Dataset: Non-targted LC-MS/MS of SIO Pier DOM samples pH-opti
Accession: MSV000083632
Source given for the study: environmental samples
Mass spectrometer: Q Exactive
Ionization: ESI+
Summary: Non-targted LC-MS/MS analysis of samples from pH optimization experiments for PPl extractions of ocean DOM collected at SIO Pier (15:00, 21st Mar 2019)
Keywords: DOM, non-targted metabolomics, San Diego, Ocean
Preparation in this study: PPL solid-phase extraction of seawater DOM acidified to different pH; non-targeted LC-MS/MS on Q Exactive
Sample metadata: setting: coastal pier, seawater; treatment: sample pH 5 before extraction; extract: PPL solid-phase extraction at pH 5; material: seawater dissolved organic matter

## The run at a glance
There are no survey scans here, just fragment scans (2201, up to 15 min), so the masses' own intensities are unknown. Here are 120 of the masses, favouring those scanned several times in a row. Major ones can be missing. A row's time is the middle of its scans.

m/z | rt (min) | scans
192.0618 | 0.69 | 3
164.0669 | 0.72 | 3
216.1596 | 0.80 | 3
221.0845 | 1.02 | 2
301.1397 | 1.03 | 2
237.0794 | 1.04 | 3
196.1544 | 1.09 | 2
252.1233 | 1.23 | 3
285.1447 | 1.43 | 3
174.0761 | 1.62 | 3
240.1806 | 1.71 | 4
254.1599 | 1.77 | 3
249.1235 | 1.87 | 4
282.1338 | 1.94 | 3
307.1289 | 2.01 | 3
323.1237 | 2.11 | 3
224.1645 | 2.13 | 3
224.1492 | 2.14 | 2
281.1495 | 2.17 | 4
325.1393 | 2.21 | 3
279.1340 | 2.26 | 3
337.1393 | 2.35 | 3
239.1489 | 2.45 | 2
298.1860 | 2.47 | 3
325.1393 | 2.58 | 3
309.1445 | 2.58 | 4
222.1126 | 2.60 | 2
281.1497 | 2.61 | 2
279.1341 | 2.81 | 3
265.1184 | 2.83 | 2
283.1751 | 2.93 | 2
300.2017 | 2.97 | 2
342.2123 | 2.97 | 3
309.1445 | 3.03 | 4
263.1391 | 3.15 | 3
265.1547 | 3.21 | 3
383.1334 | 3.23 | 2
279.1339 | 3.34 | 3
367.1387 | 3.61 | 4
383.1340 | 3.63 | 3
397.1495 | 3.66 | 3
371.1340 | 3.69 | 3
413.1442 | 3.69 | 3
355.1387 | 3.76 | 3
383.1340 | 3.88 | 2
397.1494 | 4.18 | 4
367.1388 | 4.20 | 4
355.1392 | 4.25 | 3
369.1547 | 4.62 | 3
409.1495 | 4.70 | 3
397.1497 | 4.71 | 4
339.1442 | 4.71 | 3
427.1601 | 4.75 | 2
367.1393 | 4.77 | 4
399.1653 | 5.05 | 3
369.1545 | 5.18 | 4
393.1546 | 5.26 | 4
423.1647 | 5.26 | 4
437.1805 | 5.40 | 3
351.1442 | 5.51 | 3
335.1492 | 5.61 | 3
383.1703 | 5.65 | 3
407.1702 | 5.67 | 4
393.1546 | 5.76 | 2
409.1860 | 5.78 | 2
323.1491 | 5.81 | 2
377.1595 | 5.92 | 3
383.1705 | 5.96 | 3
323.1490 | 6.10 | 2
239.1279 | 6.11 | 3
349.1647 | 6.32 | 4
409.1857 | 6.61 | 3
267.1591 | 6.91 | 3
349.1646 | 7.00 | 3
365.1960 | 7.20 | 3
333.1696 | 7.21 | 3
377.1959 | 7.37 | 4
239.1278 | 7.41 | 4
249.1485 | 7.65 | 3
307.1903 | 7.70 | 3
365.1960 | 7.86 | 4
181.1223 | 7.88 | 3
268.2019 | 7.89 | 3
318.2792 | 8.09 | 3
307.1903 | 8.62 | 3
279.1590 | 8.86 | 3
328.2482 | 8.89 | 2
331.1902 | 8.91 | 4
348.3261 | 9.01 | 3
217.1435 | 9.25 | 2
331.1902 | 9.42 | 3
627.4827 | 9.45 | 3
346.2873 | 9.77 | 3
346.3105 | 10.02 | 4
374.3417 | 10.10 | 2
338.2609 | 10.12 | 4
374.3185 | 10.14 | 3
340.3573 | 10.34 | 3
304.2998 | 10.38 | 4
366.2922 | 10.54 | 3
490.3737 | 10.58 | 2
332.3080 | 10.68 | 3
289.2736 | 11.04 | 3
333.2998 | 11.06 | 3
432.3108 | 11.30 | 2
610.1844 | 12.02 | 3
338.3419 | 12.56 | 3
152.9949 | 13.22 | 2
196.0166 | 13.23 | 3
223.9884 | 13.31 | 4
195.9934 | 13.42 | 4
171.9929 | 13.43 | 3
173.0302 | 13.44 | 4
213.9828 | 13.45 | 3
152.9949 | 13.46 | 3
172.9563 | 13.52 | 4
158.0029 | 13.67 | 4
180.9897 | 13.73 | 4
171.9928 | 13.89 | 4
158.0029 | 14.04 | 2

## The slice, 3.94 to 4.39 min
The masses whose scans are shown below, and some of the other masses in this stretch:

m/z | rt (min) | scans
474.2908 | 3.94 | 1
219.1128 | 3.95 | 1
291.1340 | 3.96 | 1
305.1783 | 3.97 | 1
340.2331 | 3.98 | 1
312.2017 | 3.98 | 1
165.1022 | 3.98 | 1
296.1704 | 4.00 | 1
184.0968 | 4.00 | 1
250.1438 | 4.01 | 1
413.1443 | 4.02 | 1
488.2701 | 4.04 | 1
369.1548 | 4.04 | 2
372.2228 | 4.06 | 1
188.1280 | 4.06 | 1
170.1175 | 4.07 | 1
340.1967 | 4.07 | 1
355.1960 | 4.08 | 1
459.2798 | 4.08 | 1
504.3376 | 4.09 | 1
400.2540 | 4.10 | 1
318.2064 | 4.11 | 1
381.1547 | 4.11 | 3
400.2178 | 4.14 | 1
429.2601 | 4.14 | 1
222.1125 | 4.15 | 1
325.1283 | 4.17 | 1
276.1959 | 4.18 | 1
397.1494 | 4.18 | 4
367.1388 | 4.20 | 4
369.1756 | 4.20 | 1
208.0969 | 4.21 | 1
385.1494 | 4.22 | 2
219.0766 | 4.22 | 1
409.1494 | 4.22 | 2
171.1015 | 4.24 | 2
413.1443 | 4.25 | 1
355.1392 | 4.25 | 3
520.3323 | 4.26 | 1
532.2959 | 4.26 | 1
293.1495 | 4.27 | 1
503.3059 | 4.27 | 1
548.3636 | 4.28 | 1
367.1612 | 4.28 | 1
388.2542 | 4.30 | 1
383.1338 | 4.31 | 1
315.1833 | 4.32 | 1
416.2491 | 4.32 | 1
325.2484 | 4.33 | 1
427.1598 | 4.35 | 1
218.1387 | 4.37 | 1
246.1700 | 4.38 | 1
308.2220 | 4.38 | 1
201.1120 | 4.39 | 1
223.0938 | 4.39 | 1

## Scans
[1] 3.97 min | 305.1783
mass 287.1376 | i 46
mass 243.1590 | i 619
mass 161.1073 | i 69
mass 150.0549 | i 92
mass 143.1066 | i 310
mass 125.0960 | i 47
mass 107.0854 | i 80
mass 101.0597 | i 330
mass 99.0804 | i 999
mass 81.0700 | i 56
Candidate ion formulas, none certain: C15H29O4S+, score 0.51. If right, neutral C15H28O4S, [M+H]+. If C15H29O4S+: fragments: 243.1590 C13H23O4+, 143.1066 C8H15O2+, 125.0960 C8H13O+, 107.0854 C8H11+, 101.0597 C5H9O2+, 99.0804 C6H11O+, 81.0700 C6H9+.

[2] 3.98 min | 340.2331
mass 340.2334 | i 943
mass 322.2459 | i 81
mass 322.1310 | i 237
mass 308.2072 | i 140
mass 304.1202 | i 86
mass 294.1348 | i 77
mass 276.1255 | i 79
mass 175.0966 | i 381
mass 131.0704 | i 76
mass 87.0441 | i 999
Ion formula probably C15H34NO7+. This ion alone may not settle the call. Estimated probability 0.76.
Fragment ions:
  87.0441 = C4H7O2+
  131.0704 = C6H11O3+
  175.0966 = C8H15O4+
  308.2072 = C14H30NO6+ loss of CH4O
  340.2334 = precursor

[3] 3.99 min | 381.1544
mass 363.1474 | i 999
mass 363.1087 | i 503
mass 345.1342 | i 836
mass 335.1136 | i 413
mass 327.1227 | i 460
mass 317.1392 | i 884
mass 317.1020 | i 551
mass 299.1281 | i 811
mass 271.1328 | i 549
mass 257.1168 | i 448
Mass differences fit 2 H2O to 345.1342, 3 H2O to 327.1227, CH2O2 + H2O to 317.1392.

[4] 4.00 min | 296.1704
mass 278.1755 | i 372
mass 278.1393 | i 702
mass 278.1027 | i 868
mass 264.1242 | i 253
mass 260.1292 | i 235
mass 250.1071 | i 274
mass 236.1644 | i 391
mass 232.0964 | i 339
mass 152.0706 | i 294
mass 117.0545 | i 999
Low-mass fragments fit 117.0545 C5H9O3+.

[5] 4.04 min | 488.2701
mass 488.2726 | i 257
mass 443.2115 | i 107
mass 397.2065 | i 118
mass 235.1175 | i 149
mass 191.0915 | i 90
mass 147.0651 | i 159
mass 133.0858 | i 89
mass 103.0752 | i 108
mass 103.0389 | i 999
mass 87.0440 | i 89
C20H42NO12+; most likely C20H38O12 as [M+NH4]+. No structure assigned. Estimated probability 0.89. Likely class: Carboxylic acids and derivatives.
Chance of each structure for C20H38O12 [M+NH4]+:
  0.15 CCOC(=O)COCCOCCOCCOCCOCCOCCOCCOCC(=O)O (in silico)
  0.13 COC(=O)CCOCCOCCOCCOCCOCCOCCOCCOCC(=O)O
  0.04 COC(=O)COCCOCCOCCOCCOCCOCCOCCOCC(=O)OC
  0.03 CC(=O)OCCOCCOCCOCCOCCOCCOCCOCCOCC(=O)O
  0.65 something else
Fragment ions:
  87.0440 = C4H7O2+
  103.0389 = C4H7O3+
  103.0752 = C5H11O2+
  133.0858 = C6H13O3+
  147.0651 = C6H11O4+
  191.0915 = C8H15O5+
  235.1175 = C10H19O6+
  397.2065 = C17H33O10+ loss of C3H9NO2
  443.2115 = C18H35O12+ loss of C2H7N
  488.2726 = precursor

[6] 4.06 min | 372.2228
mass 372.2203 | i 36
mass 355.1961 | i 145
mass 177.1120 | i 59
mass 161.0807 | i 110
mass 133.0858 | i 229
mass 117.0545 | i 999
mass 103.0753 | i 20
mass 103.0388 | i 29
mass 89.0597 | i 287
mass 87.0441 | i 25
Likely COC(=O)COCCOCCOCCOCCOCCOCCO (C15H30O9, [M+NH4]+). Estimated probability 0.73.
Chance of each structure for C15H30O9 [M+NH4]+:
  0.73 COC(=O)COCCOCCOCCOCCOCCOCCO
  0.05 O=C(O)CCOCCOCCOCCOCCOCCOCCO
  0.22 something else
Fragment ions:
  89.0597 = C4H9O2+ (piece *CCOCCO)
  117.0545 = C5H9O3+
  133.0858 = C6H13O3+ (piece *CCOCCOCCO)
  161.0807 = C7H13O4+
  177.1120 = C8H17O4+ (piece *CCOCCOCCOCCO)
  355.1961 = C15H31O9+ loss of NH3
  372.2203 = precursor

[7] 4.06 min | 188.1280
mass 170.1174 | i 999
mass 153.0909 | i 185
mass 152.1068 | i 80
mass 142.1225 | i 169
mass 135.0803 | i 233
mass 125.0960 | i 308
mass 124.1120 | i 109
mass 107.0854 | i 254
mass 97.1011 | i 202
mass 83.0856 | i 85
Tentatively 9-amino-9-oxononanoic acid, NC(=O)CCCCCCCC(=O)O (C9H17NO3, [M+H]+). Estimated probability 0.53.
Chance of each structure for C9H17NO3 [M+H]+:
  0.53 9-amino-9-oxononanoic acid, NC(=O)CCCCCCCC(=O)O
  0.07 8-amino-7-oxononanoic acid, CC(N)C(=O)CCCCCC(=O)O
  0.05 8-amino-2-methyl-8-oxooctanoic acid, CC(CCCCCC(N)=O)C(=O)O
  0.35 something else
Fragment ions:
  83.0856 = C6H11+
  97.1011 = C7H13+ loss of C2H5NO3
  107.0854 = C8H11+
  124.1120 = C8H14N+ loss of CH2O2 + H2O
  125.0960 = C8H13O+ loss of CH5NO2
  135.0803 = C9H11O+ loss of 2 H2O + NH3
  142.1225 = C8H16NO+ loss of CH2O2
  152.1068 = C9H14NO+ loss of 2 H2O
  153.0909 = C9H13O2+ loss of H2O + NH3
  170.1174 = C9H16NO2+ loss of H2O

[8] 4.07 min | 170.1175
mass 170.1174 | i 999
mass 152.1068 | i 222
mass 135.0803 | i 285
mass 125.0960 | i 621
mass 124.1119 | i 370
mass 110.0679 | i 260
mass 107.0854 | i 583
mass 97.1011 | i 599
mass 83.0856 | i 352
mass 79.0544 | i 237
Elutes with scan 7, and the two masses fit one molecule, C9H17NO3, as [M+H]+ there and [M+H-H2O]+ here. That would make the ion C9H16NO2+.
Fragment ions:
  79.0544 = C6H7+ loss of C3H9NO2
  83.0856 = C6H11+ loss of C3H5NO2
  97.1011 = C7H13+ loss of C2H3NO2
  107.0854 = C8H11+ loss of CH5NO2
  124.1119 = C8H14N+ loss of CH2O2
  125.0960 = C8H13O+ loss of CH3NO
  135.0803 = C9H11O+ loss of H2O + NH3
  152.1068 = C9H14NO+ loss of H2O
  170.1174 = precursor

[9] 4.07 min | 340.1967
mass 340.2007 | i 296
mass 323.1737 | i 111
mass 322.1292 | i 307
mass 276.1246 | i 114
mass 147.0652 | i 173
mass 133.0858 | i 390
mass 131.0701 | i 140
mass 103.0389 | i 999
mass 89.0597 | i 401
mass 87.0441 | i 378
Tentatively 1,4,7,10,13,16,19-heptaoxacyclohenicosan-2-one, O=C1COCCOCCOCCOCCOCCOCCO1 (C14H26O8, [M+NH4]+). Estimated probability 0.60.
Chance of each structure for C14H26O8 [M+NH4]+:
  0.60 1,4,7,10,13,16,19-heptaoxacyclohenicosan-2-one, O=C1COCCOCCOCCOCCOCCOCCO1
  0.40 something else
Fragment ions:
  87.0441 = C4H7O2+
  89.0597 = C4H9O2+
  103.0389 = C4H7O3+
  131.0701 = C6H11O3+
  133.0858 = C6H13O3+
  147.0652 = C6H11O4+

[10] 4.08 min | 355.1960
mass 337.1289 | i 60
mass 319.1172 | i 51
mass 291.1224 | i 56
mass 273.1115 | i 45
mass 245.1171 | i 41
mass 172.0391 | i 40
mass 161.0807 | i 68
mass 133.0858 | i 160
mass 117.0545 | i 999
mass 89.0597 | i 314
Comes out with scan 6, and together they fit one molecule, C15H30O9, as [M+NH4]+ there and [M+H]+ here. [M+H]+ of C15H30O9; a weak lead is COC(=O)COCCOCCOCCOCCOCCOCCO or something close to it. Estimated probability 0.51. Likely class: Carboxylic acids and derivatives.
Chance of each structure for C15H30O9 [M+H]+:
  0.27 COC(=O)COCCOCCOCCOCCOCCOCCO
  0.73 something else
Fragment ions:
  89.0597 = C4H9O2+
  117.0545 = C5H9O3+
  133.0858 = C6H13O3+
  161.0807 = C7H13O4+

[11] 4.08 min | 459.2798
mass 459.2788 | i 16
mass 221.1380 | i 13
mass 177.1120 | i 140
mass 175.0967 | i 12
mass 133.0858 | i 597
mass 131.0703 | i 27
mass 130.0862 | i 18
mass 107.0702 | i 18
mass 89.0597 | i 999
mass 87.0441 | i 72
Composition C20H43O11+; not identified further. Estimated probability 0.99. Likely class: Organooxygen compounds.
Fragment ions:
  87.0441 = C4H7O2+
  89.0597 = C4H9O2+
  133.0858 = C6H13O3+
  177.1120 = C8H17O4+
  459.2788 = precursor

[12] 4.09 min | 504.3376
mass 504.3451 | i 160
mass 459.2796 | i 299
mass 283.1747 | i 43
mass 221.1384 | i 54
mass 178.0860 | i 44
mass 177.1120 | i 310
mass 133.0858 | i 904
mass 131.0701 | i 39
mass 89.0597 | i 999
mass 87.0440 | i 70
Tentatively CCOCCOCCOCCOCCOCCOCCOCCOCCOCCOCCO (C22H46O11, [M+NH4]+). Estimated probability 0.64. Likely class: Organooxygen compounds.
Chance of each structure for C22H46O11 [M+NH4]+:
  0.64 CCOCCOCCOCCOCCOCCOCCOCCOCCOCCOCCO
  0.03 OCCOCCOCCOCCOCCCCOCCOCCOCCOCCOCCO
  0.33 something else
Fragment ions:
  87.0440 = C4H7O2+
  89.0597 = C4H9O2+
  133.0858 = C6H13O3+
  177.1120 = C8H17O4+
  178.0860 = C10H12NO2+
  221.1384 = C10H21O5+
  283.1747 = C12H27O7+
  459.2796 = C20H43O11+ loss of C2H7N

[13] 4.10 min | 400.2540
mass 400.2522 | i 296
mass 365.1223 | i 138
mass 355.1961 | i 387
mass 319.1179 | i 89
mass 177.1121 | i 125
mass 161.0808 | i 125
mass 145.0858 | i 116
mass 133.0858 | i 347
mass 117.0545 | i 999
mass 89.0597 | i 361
C17H38NO9+; most likely C17H34O9 as [M+NH4]+. No structure assigned. Estimated probability 0.97.
Chance of each structure for C17H34O9 [M+NH4]+:
  0.44 CCOC(=O)CCOCCOCCOCCOCCOCCOCCO
  0.03 CCOCCOCCOCCOCCOCCOCCOCC(=O)OC
  0.53 something else
Fragment ions:
  89.0597 = C4H9O2+
  117.0545 = C5H9O3+
  133.0858 = C6H13O3+
  145.0858 = C7H13O3+
  161.0808 = C7H13O4+
  177.1121 = C8H17O4+
  355.1961 = C15H31O9+ loss of C2H7N
  400.2522 = precursor

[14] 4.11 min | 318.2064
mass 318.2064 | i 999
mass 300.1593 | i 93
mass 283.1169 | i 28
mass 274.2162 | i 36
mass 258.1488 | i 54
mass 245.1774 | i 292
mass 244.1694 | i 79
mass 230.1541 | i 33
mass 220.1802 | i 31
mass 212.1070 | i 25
Composition C19H28NO3+; not identified further. Estimated probability 0.98.
Fragment ions:
  230.1541 = C15H20NO+ loss of C4H8O2
  244.1694 = C16H22NO+ loss of C3H6O2
  245.1774 = C16H23NO+•
  258.1488 = C16H20NO2+ loss of C3H8O
  274.2162 = C18H28NO+ loss of CO2
  318.2064 = precursor

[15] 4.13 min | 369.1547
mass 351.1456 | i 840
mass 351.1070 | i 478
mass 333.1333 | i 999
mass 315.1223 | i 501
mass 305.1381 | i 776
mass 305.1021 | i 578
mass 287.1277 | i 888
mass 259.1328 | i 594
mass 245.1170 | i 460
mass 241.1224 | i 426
C18H25O8+; most likely C18H24O8 as [M+H]+. No structure assigned. Estimated probability 0.88.
Fragment ions:
  241.1224 = C16H17O2+
  245.1170 = C15H17O3+
  259.1328 = C16H19O3+
  287.1277 = C17H19O4+
  305.1021 = C16H17O6+
  305.1381 = C17H21O5+ loss of CH2O2 + H2O
  315.1223 = C18H19O5+ loss of 3 H2O
  333.1333 = C18H21O6+ loss of 2 H2O

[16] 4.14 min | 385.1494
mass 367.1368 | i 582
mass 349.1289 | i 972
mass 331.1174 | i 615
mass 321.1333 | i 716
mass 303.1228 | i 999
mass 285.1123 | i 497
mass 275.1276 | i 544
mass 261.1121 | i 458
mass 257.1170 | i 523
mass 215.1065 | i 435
C18H25O9+; most likely C18H24O9 as [M+H]+. No structure assigned. Estimated probability 0.82.
Fragment ions:
  215.1065 = C14H15O2+
  257.1170 = C16H17O3+
  261.1121 = C15H17O4+
  275.1276 = C16H19O4+
  285.1123 = C17H17O4+
  303.1228 = C17H19O5+
  321.1333 = C17H21O6+ loss of CH2O2 + H2O
  331.1174 = C18H19O6+ loss of 3 H2O
  349.1289 = C18H21O7+ loss of 2 H2O

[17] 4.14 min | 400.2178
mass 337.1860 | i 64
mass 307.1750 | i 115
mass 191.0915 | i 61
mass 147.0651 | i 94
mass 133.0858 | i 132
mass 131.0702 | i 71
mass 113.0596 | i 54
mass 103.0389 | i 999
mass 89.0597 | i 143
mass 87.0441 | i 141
Ion formula probably C16H34NO10+. Estimated probability 0.68.
Fragment ions:
  87.0441 = C4H7O2+
  89.0597 = C4H9O2+
  103.0389 = C4H7O3+
  113.0596 = C6H9O2+
  131.0702 = C6H11O3+
  133.0858 = C6H13O3+
  147.0651 = C6H11O4+
  191.0915 = C8H15O5+
  307.1750 = C14H27O7+ loss of C2H7NO3
  337.1860 = C15H29O8+ loss of CH5NO2

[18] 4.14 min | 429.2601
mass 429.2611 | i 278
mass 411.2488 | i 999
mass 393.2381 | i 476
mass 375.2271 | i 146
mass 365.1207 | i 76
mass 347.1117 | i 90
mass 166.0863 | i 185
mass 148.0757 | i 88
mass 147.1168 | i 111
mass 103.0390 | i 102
C21H37N2O7+; most likely C21H36N2O7 as [M+H]+. No structure assigned. Estimated probability 0.81.
Fragment ions:
  103.0390 = C4H7O3+
  147.1168 = C11H15+
  148.0757 = C9H10NO+
  166.0863 = C9H12NO2+
  375.2271 = C21H31N2O4+ loss of 3 H2O
  393.2381 = C21H33N2O5+ loss of 2 H2O
  411.2488 = C21H35N2O6+ loss of H2O
  429.2611 = precursor

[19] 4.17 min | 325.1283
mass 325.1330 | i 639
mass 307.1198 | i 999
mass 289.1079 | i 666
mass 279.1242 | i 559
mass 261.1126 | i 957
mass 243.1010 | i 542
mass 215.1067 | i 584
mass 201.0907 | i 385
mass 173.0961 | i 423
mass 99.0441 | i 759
Mass differences fit 2 H2O to 289.1079, CH2O2 + H2O to 261.1126. Low-mass fragments fit 99.0441 C5H7O2+.

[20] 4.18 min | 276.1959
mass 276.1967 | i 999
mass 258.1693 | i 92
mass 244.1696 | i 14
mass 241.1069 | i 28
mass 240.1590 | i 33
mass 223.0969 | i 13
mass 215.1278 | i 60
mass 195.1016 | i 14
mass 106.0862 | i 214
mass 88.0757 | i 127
C17H26NO2+; most likely C17H25NO2 as [M+H]+. No structure assigned. Estimated probability 0.83.
Fragment ions:
  88.0757 = C4H10NO+
  106.0862 = C4H12NO2+
  244.1696 = C16H22NO+ loss of CH4O
  276.1967 = precursor

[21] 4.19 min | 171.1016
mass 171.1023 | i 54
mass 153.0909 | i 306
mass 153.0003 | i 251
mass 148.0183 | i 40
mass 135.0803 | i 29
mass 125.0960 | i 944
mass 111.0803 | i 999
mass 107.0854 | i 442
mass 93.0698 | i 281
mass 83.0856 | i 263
Level 3: related to the [M+H]+ ion of 3-phenyllactic acid, O=C(O)C(O)Cc1ccccc1, with +H4 (+4.0313 Da). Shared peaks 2, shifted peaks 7. That gives C9H14O3 ([M+H]+). Reads as four more hydrogens. The scaffold is a hypothesis.
Fragment ions:
  83.0856 = C6H11+ loss of C3H4O3
  93.0698 = C7H9+ loss of C2H6O3
  107.0854 = C8H11+ loss of CH2O2 + H2O
  111.0803 = C7H11O+ loss of C2H4O2
  125.0960 = C8H13O+ loss of CH2O2
  135.0803 = C9H11O+ loss of 2 H2O
  153.0909 = C9H13O2+ loss of H2O
  171.1023 = precursor

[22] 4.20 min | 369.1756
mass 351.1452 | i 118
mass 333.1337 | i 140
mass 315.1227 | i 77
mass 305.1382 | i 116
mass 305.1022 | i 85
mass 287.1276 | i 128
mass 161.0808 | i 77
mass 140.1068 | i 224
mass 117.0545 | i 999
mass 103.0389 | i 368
[M+H]+ of C15H28O10; a weak lead is COC(=O)COCCOCCOCCOCCOCCOCC(=O)O or something close to it. Estimated probability 0.50.
Chance of each structure for C15H28O10 [M+H]+:
  0.18 COC(=O)COCCOCCOCCOCCOCCOCC(=O)O
  0.82 something else
Fragment ions:
  103.0389 = C4H7O3+
  117.0545 = C5H9O3+
  161.0808 = C7H13O4+

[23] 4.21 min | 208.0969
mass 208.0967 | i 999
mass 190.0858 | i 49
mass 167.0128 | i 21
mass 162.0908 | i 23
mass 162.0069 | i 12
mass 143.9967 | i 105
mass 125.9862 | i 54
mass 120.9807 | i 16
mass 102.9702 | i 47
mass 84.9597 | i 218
Ion formula probably C11H14NO3+. The call may need more than this one scan.

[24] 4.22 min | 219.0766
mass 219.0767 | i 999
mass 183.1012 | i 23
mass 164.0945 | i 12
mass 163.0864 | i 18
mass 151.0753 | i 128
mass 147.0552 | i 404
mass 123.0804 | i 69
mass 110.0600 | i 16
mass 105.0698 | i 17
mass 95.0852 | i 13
[M+H]+ of C11H10N2O3; a weak lead is O=C(O)CCn1cnc2ccccc2c1=O or something close to it. Estimated probability 0.54.
Chance of each structure for C11H10N2O3 [M+H]+:
  0.13 O=C(O)CCn1cnc2ccccc2c1=O
  0.87 something else
Fragment ions:
  105.0698 = C8H9+
  123.0804 = C8H11O+ loss of C3N2O2
  147.0552 = C8H7N2O+ loss of C3H4O2
  151.0753 = C9H11O2+ loss of C2N2O
  163.0864 = C9H11N2O+ loss of C2O2
  219.0767 = precursor

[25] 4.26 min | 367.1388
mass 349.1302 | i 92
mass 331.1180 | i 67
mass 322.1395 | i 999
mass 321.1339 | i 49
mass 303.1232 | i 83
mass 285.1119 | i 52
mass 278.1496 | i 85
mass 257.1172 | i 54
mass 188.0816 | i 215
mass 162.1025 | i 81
Composition C18H23O8+; not identified further. This scan alone may not settle the call.

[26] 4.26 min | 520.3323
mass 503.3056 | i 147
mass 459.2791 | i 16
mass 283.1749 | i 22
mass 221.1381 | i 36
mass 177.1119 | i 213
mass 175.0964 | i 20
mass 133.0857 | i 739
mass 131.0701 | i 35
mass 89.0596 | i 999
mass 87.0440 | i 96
Level 2: undecaethylene glycol | C22H46O12 | [M+NH4]+ | OCCOCCOCCOCCOCCOCCOCCOCCOCCOCCOCCO Isomers are not excluded.
Fragment ions:
  87.0440 = C4H7O2+
  89.0596 = C4H9O2+ (piece *CCOCCO)
  131.0701 = C6H11O3+
  133.0857 = C6H13O3+ (piece *CCOCCOCCO)
  175.0964 = C8H15O4+
  177.1119 = C8H17O4+ (piece *CCOCCOCCOCCO)
  221.1381 = C10H21O5+ (piece *CCOCCOCCOCCOCCO)
  503.3056 = C22H47O12+ loss of NH3

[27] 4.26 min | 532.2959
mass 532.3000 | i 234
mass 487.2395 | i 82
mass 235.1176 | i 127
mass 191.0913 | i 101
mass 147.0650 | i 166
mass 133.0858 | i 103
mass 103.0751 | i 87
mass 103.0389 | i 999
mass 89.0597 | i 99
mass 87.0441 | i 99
C22H46NO13+; most likely C22H42O13 as [M+NH4]+. No structure assigned. Estimated probability 0.96. Likely class: Carboxylic acids and derivatives.
Chance of each structure for C22H42O13 [M+NH4]+:
  0.17 COC(=O)CCOCCOCCOCCOCCOCCOCCOCCOCCOCC(=O)O
  0.17 O=CCOCCOCCOCCOCCOCCOCCOCCOCCOCCOCC(=O)O
  0.06 COC(=O)COCCOCCOCCOCCOCCOCCOCCOCCOCC(=O)OC
  0.06 CC(=O)OCCOCCOCCOCCOCCOCCOCCOCCOCCOCC(=O)O
  0.54 something else
Fragment ions:
  87.0441 = C4H7O2+
  89.0597 = C4H9O2+
  103.0389 = C4H7O3+
  103.0751 = C5H11O2+
  133.0858 = C6H13O3+
  147.0650 = C6H11O4+
  191.0913 = C8H15O5+
  235.1176 = C10H19O6+
  487.2395 = C20H39O13+ loss of C2H7N
  532.3000 = precursor

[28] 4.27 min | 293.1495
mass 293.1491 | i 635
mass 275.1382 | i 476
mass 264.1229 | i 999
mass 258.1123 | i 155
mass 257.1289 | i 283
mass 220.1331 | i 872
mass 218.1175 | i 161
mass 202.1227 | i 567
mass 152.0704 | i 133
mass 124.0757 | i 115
C15H21N2O4+; most likely C15H20N2O4 as [M+H]+. No structure assigned. Estimated probability 0.88.
Fragment ions:
  124.0757 = C7H10NO+
  152.0704 = C8H10NO2+
  202.1227 = C13H16NO+ loss of C2H5NO3
  218.1175 = C13H16NO2+ loss of C2H5NO2
  220.1331 = C13H18NO2+ loss of C2H3NO2
  257.1289 = C15H17N2O2+ loss of 2 H2O
  258.1123 = C15H16NO3+ loss of H2O + NH3
  264.1229 = C14H18NO4+ loss of CH3N
  275.1382 = C15H19N2O3+ loss of H2O
  293.1491 = precursor

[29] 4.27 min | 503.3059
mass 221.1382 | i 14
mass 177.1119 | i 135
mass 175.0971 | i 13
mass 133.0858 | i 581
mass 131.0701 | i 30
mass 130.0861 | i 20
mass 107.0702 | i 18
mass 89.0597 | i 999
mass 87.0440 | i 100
Appears at about the same time as scan 26, and the two masses fit one molecule, C22H46O12, as [M+NH4]+ there and [M+H]+ here. Putatively undecaethylene glycol (C22H46O12, [M+H]+): OCCOCCOCCOCCOCCOCCOCCOCCOCCOCCOCCO.
Fragment ions:
  87.0440 = C4H7O2+
  89.0597 = C4H9O2+ (piece *CCOCCO)
  107.0702 = C4H11O3+ (piece *OCCOCCO)
  131.0701 = C6H11O3+
  133.0858 = C6H13O3+ (piece *CCOCCOCCO)
  175.0971 = C8H15O4+
  177.1119 = C8H17O4+ (piece *CCOCCOCCOCCO)
  221.1382 = C10H21O5+ (piece *CCOCCOCCOCCOCCO)

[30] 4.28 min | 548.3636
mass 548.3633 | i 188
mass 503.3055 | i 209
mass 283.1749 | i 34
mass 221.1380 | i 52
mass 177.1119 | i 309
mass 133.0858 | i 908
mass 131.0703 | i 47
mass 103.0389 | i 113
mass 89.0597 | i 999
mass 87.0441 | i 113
C24H54NO12+; most likely C24H50O12 as [M+NH4]+. No structure assigned. Estimated probability 0.94. Likely class: Organooxygen compounds.
Chance of each structure for C24H50O12 [M+NH4]+:
  0.13 CCOCCOCCOCCOCCOCCOCCOCCOCCOCCOCCOCCO (in silico)
  0.87 something else
Fragment ions:
  87.0441 = C4H7O2+
  89.0597 = C4H9O2+
  103.0389 = C4H7O3+
  131.0703 = C6H11O3+
  133.0858 = C6H13O3+
  177.1119 = C8H17O4+
  221.1380 = C10H21O5+
  503.3055 = C22H47O12+ loss of C2H7N
  548.3633 = precursor

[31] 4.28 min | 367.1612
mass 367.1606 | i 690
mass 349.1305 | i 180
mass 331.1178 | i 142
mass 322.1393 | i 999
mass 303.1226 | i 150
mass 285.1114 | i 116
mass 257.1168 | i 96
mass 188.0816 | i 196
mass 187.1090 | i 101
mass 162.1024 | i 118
Mass differences fit CH3NO to 322.1393. Low-mass fragments fit 162.1024 C9H12N3+.

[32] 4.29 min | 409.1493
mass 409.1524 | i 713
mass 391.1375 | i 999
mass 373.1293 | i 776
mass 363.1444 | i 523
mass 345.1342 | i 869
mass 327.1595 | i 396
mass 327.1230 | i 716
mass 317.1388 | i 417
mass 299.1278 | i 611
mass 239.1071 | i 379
Mass differences fit H2O to 391.1375, CH2O2 to 363.1444, CH2O2 + H2O to 345.1342.

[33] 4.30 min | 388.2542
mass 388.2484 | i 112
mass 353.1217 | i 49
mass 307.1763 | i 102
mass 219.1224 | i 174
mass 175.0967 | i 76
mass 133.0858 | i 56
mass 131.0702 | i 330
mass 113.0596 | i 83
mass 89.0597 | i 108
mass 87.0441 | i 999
Tentatively Octaethylene glycol, OCCOCCOCCOCCOCCOCCOCCOCCO (C16H34O9, [M+NH4]+). Estimated probability 0.55.
Chance of each structure for C16H34O9 [M+NH4]+:
  0.55 Octaethylene glycol, OCCOCCOCCOCCOCCOCCOCCOCCO
  0.45 something else
Fragment ions:
  87.0441 = C4H7O2+
  89.0597 = C4H9O2+
  113.0596 = C6H9O2+
  131.0702 = C6H11O3+
  133.0858 = C6H13O3+
  175.0967 = C8H15O4+

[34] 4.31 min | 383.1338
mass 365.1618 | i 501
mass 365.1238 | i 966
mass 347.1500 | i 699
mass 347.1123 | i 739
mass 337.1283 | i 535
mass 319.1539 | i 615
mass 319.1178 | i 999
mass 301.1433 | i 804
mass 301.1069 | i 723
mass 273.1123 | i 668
C18H23O9+; most likely C18H22O9 as [M+H]+. No structure assigned. Estimated probability 0.94.
Fragment ions:
  273.1123 = C16H17O4+
  301.1069 = C17H17O5+
  319.1178 = C17H19O6+ loss of CH2O2 + H2O
  337.1283 = C17H21O7+ loss of CH2O2
  347.1123 = C18H19O7+ loss of 2 H2O
  365.1238 = C18H21O8+ loss of H2O

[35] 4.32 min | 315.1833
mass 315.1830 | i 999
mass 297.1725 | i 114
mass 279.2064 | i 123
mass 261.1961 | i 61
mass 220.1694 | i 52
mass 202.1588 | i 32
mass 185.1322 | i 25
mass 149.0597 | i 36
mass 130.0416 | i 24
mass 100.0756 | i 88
Mass differences fit H2O to 297.1725, HCl to 279.2064. Low-mass fragments fit 100.0756 C5H10NO+. Candidate ion formulas, none certain: C16H28ClN2O2+, score 0.19.

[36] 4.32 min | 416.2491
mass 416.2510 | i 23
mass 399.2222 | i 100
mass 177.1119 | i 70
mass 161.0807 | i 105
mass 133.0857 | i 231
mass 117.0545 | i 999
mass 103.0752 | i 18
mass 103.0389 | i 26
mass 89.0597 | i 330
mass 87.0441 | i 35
[M+NH4]+ of C17H34O10; a weak lead is COC(=O)COCCOCCOCCOCCOCCOCCOCCO or something close to it. Estimated probability 0.52.
Chance of each structure for C17H34O10 [M+NH4]+:
  0.38 COC(=O)COCCOCCOCCOCCOCCOCCOCCO
  0.62 something else
Fragment ions:
  89.0597 = C4H9O2+
  117.0545 = C5H9O3+
  133.0857 = C6H13O3+
  161.0807 = C7H13O4+
  177.1119 = C8H17O4+
  399.2222 = C17H35O10+ loss of NH3
  416.2510 = precursor

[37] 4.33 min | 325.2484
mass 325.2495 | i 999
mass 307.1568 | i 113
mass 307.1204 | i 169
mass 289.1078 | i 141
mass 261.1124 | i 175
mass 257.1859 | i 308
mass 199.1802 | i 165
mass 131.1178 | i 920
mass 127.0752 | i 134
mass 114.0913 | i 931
Ion formula probably C18H33N2O3+. Estimated probability 0.80.
Fragment ions:
  114.0913 = C6H12NO+
  127.0752 = C7H11O2+
  131.1178 = C6H15N2O+
  199.1802 = C11H23N2O+
  257.1859 = C13H25N2O3+ loss of C5H8
  325.2495 = precursor

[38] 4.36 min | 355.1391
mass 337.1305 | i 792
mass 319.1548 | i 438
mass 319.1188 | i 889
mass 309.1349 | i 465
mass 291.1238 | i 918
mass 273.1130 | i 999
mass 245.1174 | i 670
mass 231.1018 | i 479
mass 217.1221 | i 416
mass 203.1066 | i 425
C17H23O8+; most likely C17H22O8 as [M+H]+. No structure assigned. Estimated probability 0.95.
Fragment ions:
  203.1066 = C13H15O2+
  217.1221 = C14H17O2+
  231.1018 = C14H15O3+
  245.1174 = C15H17O3+

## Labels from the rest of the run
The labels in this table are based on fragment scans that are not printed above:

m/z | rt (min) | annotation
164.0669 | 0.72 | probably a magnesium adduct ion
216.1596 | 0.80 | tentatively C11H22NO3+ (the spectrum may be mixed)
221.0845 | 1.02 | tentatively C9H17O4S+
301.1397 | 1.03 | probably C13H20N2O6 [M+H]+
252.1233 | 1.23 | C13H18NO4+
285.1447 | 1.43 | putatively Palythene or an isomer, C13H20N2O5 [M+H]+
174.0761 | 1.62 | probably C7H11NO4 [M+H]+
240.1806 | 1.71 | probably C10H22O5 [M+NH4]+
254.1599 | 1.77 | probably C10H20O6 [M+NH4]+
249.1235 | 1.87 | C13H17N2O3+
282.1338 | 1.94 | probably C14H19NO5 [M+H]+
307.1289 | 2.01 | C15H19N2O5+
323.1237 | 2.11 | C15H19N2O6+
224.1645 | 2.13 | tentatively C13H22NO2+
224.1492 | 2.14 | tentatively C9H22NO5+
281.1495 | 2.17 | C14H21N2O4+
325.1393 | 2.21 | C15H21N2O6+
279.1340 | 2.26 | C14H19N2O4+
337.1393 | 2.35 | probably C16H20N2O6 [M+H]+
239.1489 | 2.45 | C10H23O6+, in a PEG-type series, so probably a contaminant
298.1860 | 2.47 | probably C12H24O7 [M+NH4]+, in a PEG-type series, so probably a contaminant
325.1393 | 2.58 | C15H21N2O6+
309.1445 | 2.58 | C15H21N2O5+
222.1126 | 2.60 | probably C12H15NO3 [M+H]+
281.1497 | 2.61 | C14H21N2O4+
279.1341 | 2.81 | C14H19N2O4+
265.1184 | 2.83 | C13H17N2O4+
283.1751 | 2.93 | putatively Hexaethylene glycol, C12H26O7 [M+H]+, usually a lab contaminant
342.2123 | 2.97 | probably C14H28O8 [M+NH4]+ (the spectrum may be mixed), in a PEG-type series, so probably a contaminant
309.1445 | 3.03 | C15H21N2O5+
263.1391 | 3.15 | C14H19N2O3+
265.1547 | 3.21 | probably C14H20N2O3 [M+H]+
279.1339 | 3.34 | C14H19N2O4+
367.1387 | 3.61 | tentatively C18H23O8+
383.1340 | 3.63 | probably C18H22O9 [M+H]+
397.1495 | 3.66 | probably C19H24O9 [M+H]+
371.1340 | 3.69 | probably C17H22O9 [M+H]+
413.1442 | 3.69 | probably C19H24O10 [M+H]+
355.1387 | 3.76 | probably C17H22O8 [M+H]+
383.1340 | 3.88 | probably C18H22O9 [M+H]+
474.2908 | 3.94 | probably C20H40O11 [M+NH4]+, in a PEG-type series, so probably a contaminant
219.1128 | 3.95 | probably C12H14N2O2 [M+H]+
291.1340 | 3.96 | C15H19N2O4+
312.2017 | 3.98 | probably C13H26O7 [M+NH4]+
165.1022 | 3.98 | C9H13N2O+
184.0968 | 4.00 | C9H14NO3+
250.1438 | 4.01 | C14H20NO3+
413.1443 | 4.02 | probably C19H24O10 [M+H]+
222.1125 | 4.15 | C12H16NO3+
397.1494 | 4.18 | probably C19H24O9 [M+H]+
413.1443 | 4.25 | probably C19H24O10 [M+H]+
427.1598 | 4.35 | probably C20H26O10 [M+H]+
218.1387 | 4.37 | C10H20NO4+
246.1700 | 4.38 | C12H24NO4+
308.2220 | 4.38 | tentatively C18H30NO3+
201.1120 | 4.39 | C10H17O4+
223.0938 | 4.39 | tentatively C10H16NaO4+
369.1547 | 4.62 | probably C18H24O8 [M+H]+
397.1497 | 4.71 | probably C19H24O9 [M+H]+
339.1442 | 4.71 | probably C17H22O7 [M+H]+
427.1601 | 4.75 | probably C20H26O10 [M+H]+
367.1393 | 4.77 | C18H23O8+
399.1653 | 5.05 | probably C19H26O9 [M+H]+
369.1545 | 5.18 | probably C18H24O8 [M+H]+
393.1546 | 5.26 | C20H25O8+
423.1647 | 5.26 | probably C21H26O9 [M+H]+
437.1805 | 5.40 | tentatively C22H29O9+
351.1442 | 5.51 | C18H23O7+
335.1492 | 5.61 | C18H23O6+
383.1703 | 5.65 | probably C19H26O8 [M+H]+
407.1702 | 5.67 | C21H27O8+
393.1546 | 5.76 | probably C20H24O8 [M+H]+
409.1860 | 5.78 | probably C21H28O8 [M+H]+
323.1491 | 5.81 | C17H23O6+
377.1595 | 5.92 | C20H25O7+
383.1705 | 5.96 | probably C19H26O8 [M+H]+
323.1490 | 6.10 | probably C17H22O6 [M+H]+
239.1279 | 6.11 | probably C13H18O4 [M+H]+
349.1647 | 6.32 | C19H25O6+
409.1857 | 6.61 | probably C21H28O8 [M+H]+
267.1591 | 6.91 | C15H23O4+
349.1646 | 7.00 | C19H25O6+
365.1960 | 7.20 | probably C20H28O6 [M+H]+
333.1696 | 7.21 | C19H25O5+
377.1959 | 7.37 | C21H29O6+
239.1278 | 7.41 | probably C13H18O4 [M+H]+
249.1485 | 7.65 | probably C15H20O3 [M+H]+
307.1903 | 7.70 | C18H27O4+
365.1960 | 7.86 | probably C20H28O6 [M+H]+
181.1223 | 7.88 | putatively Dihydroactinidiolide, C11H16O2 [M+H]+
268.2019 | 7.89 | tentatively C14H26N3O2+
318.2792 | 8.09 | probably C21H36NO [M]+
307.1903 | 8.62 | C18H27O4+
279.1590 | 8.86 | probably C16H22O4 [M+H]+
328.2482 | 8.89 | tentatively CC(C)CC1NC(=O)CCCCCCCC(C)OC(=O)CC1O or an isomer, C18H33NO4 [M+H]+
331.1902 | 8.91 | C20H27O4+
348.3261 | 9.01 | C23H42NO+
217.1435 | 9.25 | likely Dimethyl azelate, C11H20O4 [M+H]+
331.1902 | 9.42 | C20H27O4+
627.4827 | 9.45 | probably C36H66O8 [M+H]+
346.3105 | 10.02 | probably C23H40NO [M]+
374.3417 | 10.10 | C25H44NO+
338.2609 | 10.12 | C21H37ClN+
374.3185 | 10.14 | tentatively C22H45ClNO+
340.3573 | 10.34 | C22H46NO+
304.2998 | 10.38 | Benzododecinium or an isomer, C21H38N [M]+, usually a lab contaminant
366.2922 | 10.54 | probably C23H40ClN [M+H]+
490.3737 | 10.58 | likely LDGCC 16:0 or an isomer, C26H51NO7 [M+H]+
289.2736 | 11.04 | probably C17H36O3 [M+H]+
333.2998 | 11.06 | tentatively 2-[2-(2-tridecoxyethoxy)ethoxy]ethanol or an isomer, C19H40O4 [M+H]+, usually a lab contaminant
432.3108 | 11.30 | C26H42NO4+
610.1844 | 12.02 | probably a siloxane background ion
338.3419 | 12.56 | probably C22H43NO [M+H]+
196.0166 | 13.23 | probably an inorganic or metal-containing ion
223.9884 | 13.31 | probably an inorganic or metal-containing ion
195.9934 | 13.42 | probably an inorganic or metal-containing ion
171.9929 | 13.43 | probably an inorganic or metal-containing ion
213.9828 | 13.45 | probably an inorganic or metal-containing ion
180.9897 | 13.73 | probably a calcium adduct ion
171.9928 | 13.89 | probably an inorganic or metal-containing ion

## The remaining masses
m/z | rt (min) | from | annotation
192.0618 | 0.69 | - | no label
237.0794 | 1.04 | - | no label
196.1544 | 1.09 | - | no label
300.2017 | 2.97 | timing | probably [M+NH4]+ of the molecule that gives 283.1751 (putatively Hexaethylene glycol), usually a lab contaminant
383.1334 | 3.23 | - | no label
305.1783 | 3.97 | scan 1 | no label
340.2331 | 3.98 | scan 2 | tentatively C15H34NO7+
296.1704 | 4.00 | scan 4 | no label
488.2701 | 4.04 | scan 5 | probably C20H38O12 [M+NH4]+
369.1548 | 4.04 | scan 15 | probably C18H24O8 [M+H]+
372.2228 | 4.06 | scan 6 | likely COC(=O)COCCOCCOCCOCCOCCOCCO, C15H30O9 [M+NH4]+, usually a lab contaminant
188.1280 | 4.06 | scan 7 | tentatively 9-amino-9-oxononanoic acid, C9H17NO3 [M+H]+
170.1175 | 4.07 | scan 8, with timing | probably [M+H-H2O]+ of the molecule that gives 188.1280 (tentatively 9-amino-9-oxononanoic acid)
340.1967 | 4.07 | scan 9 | tentatively 1,4,7,10,13,16,19-heptaoxacyclohenicosan-2-one, C14H26O8 [M+NH4]+, usually a lab contaminant
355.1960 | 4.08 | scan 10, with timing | probably [M+H]+ of the molecule that gives 372.2228 (likely COC(=O)COCCOCCOCCOCCOCCOCCO), usually a lab contaminant
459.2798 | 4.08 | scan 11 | C20H43O11+, in a PEG-type series, so probably a contaminant
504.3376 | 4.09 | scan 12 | tentatively CCOCCOCCOCCOCCOCCOCCOCCOCCOCCOCCO, C22H46O11 [M+NH4]+, usually a lab contaminant
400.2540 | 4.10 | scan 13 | probably C17H34O9 [M+NH4]+
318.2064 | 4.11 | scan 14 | C19H28NO3+
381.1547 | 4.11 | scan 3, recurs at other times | no label (perhaps background, or a peak's tail)
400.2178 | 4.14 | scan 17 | tentatively C16H34NO10+
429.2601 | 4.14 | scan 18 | probably C21H36N2O7 [M+H]+
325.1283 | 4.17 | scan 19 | no label
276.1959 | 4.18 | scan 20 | probably C17H25NO2 [M+H]+
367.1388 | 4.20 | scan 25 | probably C18H23O8+
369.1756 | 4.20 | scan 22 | tentatively COC(=O)COCCOCCOCCOCCOCCOCC(=O)O or an isomer, C15H28O10 [M+H]+, usually a lab contaminant
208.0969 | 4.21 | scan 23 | tentatively C11H14NO3+
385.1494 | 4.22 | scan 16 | probably C18H24O9 [M+H]+
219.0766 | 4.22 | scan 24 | tentatively O=C(O)CCn1cnc2ccccc2c1=O or an isomer, C11H10N2O3 [M+H]+
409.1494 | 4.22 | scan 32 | no label
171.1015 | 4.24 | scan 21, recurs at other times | probably C9H14O3 [M+H]+ (perhaps background, or a peak's tail)
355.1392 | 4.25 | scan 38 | probably C17H22O8 [M+H]+
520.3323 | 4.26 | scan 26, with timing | probably [M+NH4]+ of the molecule that gives 503.3059 (putatively undecaethylene glycol), usually a lab contaminant
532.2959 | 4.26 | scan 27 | probably C22H42O13 [M+NH4]+
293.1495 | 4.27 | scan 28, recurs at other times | probably C15H20N2O4 [M+H]+ (perhaps background, or a peak's tail)
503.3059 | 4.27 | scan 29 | putatively undecaethylene glycol, C22H46O12 [M+H]+, usually a lab contaminant
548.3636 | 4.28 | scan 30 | probably C24H50O12 [M+NH4]+, in a PEG-type series, so probably a contaminant
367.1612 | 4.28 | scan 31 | no label
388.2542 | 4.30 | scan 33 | tentatively Octaethylene glycol, C16H34O9 [M+NH4]+, usually a lab contaminant
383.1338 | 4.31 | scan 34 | probably C18H22O9 [M+H]+
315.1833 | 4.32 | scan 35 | no label
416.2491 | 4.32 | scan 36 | tentatively COC(=O)COCCOCCOCCOCCOCCOCCOCCO or an isomer, C17H34O10 [M+NH4]+, usually a lab contaminant
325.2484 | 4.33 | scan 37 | tentatively C18H33N2O3+
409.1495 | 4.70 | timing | probably [M+H-H2O]+ of the molecule that gives 427.1601 (C20H26O10)
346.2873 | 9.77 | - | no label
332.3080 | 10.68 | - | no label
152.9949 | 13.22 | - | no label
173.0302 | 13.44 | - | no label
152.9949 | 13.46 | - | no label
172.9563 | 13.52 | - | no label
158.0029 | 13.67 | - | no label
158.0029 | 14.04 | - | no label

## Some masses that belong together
- At 2.93 min, 2 masses probably come from one molecule, putatively Hexaethylene glycol (C12H26O7), usually a lab contaminant: 283.1751 [M+H]+ and 300.2017 [M+NH4]+.
- At 4.06 min, 2 masses probably come from one molecule, likely COC(=O)COCCOCCOCCOCCOCCOCCO (C15H30O9), usually a lab contaminant: 372.2228 [M+NH4]+ and 355.1960 [M+H]+.
- At 4.06 min, 2 masses probably come from one molecule, tentatively 9-amino-9-oxononanoic acid (C9H17NO3): 188.1280 [M+H]+ and 170.1175 [M+H-H2O]+.
- At 4.27 min, 2 masses probably come from one molecule, putatively undecaethylene glycol (C22H46O12), usually a lab contaminant: 503.3059 [M+H]+ and 520.3323 [M+NH4]+.
- At 4.75 min, 2 masses probably come from one molecule, C20H26O10: 427.1601 [M+H]+ and 409.1495 [M+H-H2O]+.